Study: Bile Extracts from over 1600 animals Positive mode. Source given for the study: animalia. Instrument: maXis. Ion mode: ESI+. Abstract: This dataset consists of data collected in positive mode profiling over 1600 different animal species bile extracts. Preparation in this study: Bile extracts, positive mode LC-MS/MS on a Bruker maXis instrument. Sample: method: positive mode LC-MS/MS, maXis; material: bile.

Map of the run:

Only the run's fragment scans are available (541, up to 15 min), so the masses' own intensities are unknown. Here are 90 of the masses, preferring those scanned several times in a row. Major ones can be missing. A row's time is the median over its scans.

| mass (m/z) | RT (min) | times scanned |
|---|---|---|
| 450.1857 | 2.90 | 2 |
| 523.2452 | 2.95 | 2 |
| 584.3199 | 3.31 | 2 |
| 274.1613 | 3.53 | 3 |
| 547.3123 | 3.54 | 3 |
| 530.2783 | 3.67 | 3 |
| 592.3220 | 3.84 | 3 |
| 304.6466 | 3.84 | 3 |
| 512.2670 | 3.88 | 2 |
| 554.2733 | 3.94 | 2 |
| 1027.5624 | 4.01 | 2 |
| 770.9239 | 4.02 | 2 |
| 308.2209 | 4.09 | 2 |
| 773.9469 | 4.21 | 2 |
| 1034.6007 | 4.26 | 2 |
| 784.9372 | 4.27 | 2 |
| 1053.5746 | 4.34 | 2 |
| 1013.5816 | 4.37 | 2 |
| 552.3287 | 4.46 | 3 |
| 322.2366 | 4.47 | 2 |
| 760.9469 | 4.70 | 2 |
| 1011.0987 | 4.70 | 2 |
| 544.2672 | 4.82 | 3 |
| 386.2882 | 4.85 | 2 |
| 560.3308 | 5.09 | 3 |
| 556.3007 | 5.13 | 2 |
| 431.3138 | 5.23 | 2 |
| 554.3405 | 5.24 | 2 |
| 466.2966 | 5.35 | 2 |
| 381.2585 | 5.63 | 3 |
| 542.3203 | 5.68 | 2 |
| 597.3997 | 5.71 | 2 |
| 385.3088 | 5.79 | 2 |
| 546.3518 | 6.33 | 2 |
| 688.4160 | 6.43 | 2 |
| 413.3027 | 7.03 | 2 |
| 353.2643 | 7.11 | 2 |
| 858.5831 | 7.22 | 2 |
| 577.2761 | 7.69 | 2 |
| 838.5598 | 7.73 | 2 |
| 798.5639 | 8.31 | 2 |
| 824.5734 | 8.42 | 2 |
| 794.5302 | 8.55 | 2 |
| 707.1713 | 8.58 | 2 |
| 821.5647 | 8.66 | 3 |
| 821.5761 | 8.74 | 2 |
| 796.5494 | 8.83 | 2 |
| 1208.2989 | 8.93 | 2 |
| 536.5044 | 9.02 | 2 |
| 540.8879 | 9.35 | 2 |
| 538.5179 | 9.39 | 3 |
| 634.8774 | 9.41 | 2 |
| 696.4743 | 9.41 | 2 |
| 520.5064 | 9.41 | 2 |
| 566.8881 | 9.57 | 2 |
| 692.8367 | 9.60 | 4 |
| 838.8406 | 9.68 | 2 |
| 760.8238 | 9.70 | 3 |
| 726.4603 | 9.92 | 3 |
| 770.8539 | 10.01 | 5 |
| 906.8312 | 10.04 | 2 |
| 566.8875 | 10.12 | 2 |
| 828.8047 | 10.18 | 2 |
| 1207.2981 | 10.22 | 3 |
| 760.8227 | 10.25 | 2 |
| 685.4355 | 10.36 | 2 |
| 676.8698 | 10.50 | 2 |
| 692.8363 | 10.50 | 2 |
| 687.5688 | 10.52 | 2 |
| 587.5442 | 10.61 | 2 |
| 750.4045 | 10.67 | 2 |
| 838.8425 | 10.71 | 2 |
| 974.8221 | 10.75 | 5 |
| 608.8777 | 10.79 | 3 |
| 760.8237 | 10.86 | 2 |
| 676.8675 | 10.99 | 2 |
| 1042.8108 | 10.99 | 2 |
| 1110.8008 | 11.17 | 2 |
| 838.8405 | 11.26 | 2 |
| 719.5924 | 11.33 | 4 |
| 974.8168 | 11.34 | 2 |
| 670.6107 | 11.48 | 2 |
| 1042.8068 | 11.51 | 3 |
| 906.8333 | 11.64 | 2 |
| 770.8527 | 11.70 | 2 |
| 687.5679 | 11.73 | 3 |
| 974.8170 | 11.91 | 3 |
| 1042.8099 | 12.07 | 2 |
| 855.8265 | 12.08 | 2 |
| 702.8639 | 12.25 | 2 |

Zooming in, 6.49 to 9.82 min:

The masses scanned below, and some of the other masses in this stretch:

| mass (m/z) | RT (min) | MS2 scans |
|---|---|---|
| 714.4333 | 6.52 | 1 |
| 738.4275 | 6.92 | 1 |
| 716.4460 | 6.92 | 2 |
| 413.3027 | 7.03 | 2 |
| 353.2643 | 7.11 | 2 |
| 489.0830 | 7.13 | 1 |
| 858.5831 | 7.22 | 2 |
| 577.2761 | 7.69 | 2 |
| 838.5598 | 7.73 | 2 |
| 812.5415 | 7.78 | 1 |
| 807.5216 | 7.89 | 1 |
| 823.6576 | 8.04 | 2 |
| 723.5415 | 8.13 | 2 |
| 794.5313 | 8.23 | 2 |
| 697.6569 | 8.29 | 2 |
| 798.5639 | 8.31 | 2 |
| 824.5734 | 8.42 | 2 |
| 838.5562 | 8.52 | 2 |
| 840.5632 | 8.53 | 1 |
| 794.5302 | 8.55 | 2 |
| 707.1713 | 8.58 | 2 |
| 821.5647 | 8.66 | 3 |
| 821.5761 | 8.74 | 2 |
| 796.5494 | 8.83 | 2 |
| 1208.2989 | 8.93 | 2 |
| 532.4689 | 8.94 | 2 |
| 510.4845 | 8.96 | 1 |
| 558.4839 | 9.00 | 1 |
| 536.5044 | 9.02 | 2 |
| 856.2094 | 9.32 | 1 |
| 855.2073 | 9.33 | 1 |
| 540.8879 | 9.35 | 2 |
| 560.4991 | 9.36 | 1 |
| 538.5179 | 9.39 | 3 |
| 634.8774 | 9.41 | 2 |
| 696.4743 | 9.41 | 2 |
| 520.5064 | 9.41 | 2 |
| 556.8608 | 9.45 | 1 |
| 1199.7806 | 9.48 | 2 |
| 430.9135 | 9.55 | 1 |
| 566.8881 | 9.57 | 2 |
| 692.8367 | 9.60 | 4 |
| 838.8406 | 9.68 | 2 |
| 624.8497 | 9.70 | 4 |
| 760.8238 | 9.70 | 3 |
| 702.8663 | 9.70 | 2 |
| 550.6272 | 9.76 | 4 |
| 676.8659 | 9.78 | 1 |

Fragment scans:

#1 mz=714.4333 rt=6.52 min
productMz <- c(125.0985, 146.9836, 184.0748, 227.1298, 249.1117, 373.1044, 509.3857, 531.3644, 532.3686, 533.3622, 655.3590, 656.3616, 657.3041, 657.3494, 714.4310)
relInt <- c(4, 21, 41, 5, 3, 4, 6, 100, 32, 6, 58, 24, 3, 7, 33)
Precursor loses C3H9N to 655.3590. Assigned product ions: 655.3590 C32H57NaO10P+, 146.9836 C4H4O4P+. Tentative composition C35H66NNaO10P+.

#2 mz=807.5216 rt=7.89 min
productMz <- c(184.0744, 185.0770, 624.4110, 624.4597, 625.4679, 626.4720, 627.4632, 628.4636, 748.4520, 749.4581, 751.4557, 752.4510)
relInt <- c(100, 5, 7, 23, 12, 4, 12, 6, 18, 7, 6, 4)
Precursor loses C3H9N to 748.4520, C6H12O6 to 627.4632. Formula: undetermined. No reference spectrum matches.

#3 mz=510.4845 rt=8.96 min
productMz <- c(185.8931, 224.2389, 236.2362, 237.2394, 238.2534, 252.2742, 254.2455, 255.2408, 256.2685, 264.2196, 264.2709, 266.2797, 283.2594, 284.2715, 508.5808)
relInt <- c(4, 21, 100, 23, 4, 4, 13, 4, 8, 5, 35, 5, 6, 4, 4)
A weak lead: Cer 32:1;O2, C32H63NO3, [M+H]+. This scan alone may not settle the call. Estimated probability 0.66.

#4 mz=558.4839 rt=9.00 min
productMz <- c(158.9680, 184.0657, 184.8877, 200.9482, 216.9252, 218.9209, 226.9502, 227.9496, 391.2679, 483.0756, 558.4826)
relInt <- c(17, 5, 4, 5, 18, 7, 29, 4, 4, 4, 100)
Tentative composition C36H64NO3+. This scan alone may not settle the call.

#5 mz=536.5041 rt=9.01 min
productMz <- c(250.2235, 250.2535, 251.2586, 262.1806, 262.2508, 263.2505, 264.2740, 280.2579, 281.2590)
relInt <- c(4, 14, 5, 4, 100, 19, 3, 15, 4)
Fragment formulas: 262.2508 C18H32N+, 250.2535 C17H32N+. A weak lead: Cer 34:2;O2, C34H65NO3, [M+H]+. Estimated probability 0.53.

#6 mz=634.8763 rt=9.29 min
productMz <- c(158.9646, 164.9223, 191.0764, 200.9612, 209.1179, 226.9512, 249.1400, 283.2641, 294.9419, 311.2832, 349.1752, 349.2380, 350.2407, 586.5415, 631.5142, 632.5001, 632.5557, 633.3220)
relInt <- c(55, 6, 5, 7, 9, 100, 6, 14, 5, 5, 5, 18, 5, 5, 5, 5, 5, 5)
Reads as salt cluster ion. This scan alone may not settle the call. Estimated probability 0.78.

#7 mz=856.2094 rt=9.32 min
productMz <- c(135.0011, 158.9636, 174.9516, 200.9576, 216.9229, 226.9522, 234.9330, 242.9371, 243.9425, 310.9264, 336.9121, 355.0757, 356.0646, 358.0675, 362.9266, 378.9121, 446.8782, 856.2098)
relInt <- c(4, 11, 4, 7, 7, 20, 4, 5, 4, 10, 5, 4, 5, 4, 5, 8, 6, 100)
Tentative composition C42H40NaO18+. What was isolated is the M+1 isotope of that ion.

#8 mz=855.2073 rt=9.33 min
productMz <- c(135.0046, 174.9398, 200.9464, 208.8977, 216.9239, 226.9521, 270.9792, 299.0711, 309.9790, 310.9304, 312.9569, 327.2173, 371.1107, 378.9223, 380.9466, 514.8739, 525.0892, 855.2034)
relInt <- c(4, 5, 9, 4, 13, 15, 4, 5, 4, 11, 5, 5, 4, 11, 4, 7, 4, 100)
Tentative composition C42H40NaO18+. This scan alone may not settle the call.

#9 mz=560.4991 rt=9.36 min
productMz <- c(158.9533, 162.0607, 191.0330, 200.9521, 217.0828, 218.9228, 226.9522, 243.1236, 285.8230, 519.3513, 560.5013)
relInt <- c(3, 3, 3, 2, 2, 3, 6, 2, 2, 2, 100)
Reads as inorganic or metal-containing ion. This scan alone may not settle the call. Estimated probability 0.71.

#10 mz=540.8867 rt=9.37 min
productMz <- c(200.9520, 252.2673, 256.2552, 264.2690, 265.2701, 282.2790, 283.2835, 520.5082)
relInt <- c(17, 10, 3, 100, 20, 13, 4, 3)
Reads as inorganic or metal-containing ion. This scan alone may not settle the call. Estimated probability 0.76.

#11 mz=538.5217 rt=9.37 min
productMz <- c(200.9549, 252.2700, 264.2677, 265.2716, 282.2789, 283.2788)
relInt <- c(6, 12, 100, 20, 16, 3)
Assigned product ions: 282.2789 C18H36NO+, 264.2677 C18H34N+. C34H67NO3, seen as [M+H]+: Cer 18:1;O2/16:0. Compound class: ceramide.

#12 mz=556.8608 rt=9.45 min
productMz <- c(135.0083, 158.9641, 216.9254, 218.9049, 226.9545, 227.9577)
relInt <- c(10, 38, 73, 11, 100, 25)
Reads as inorganic or metal-containing ion. Estimated probability 0.80.

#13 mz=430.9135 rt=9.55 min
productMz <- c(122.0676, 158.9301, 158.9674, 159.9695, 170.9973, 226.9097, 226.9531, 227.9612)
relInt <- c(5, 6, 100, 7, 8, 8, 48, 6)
Reads as salt cluster ion. Estimated probability 0.95.

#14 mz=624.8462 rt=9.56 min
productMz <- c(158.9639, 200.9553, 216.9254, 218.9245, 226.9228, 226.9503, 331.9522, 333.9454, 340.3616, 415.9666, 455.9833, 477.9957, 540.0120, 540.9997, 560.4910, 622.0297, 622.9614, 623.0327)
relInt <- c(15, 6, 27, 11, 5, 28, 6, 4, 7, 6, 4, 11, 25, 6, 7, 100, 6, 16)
Reads as inorganic or metal-containing ion. This scan alone may not settle the call. Estimated probability 0.78.

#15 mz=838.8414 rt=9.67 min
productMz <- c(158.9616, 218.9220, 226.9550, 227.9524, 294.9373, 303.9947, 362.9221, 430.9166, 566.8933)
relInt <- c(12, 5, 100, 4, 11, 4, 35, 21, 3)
Reads as salt cluster ion. Estimated probability 0.89.

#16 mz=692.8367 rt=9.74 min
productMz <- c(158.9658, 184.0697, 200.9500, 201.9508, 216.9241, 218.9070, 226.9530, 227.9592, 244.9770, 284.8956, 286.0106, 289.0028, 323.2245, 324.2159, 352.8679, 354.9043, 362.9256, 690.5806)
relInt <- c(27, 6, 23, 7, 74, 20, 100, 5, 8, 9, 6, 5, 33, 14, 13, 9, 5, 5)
Reads as inorganic or metal-containing ion. Estimated probability 0.80.

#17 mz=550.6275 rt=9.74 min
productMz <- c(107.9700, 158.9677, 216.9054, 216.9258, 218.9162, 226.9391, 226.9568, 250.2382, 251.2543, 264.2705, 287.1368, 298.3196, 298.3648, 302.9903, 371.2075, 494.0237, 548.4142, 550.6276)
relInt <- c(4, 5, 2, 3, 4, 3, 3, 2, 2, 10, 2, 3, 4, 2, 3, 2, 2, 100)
Tentative composition C38H80N+.

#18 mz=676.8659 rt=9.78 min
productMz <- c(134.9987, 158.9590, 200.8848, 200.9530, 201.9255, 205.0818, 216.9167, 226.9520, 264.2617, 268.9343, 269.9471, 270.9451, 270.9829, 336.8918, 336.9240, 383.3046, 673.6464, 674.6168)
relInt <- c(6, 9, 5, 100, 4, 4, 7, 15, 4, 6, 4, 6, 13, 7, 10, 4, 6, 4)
Reads as inorganic or metal-containing ion. Estimated probability 0.80.

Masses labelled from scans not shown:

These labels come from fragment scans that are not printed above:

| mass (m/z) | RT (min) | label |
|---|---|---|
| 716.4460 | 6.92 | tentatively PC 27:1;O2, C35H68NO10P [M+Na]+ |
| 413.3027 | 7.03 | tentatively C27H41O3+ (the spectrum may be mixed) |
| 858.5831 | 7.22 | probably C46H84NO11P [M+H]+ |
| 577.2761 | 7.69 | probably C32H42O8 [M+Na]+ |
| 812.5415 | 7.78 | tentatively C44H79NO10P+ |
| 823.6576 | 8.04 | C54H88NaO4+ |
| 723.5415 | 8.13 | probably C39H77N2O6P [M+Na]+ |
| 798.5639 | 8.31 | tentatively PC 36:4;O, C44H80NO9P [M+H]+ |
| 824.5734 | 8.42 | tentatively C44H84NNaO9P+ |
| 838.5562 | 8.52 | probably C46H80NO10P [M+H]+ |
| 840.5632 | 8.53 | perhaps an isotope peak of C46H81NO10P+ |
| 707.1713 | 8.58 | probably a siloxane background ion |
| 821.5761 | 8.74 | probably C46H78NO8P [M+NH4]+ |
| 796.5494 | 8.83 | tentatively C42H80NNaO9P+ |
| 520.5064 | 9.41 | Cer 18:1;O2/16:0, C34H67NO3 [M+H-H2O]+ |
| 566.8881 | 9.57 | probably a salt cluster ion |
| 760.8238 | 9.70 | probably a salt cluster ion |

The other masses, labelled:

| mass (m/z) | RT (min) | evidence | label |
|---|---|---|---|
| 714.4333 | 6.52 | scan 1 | tentatively C35H66NNaO10P+ |
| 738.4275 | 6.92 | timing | probably [M+2Na-H]+ of the molecule that gives 716.4460 (tentatively PC 27:1;O2) |
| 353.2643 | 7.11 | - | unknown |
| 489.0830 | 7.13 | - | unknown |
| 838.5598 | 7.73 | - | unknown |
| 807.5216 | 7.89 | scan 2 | unknown |
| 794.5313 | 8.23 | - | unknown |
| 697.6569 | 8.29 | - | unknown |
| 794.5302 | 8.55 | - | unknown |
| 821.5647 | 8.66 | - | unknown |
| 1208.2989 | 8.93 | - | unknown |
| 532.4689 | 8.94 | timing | probably [M+Na]+ of the molecule that gives 510.4845 (tentatively Cer 32:1;O2) |
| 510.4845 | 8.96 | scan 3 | tentatively Cer 32:1;O2, C32H63NO3 [M+H]+ |
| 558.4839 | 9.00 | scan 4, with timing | tentatively C36H64NO3+, though it may just be [M+Na]+ of the molecule that gives 536.5044 (tentatively Cer 34:2;O2) |
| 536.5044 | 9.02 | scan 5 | tentatively Cer 34:2;O2, C34H65NO3 [M+H]+ |
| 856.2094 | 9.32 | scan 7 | perhaps an isotope peak of C42H40NaO18+ |
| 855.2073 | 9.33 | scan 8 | tentatively C42H40NaO18+ |
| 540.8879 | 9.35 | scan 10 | probably an inorganic or metal-containing ion |
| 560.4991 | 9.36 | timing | probably [M+Na]+ of the molecule that gives 538.5179 (putatively Cer 18:1;O2/16:0) |
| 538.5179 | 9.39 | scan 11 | putatively Cer 18:1;O2/16:0, C34H67NO3 [M+H]+ |
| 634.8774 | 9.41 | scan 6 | probably a salt cluster ion |
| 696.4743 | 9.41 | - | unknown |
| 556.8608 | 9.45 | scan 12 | probably an inorganic or metal-containing ion |
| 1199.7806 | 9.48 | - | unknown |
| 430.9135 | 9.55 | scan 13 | probably a salt cluster ion |
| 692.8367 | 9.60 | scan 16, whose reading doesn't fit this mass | unknown |
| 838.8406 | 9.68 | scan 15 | probably a salt cluster ion |
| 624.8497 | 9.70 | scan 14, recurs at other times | probably an inorganic or metal-containing ion (perhaps background, or a peak's tail) |
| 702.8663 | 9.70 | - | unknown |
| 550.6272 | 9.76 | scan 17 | tentatively C38H80N+ |
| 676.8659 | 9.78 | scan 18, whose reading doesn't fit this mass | unknown |

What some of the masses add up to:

- At 6.92 min, 2 masses probably come from one molecule, tentatively PC 27:1;O2 (C35H68NO10P): 716.4460 [M+Na]+ and 738.4275 [M+2Na-H]+.
- At 8.96 min, 2 masses probably come from one molecule, tentatively Cer 32:1;O2 (C32H63NO3): 510.4845 [M+H]+ and 532.4689 [M+Na]+.
- At 9.39 min, 2 masses probably come from one molecule, putatively Cer 18:1;O2/16:0 (C34H67NO3): 538.5179 [M+H]+ and 560.4991 [M+Na]+.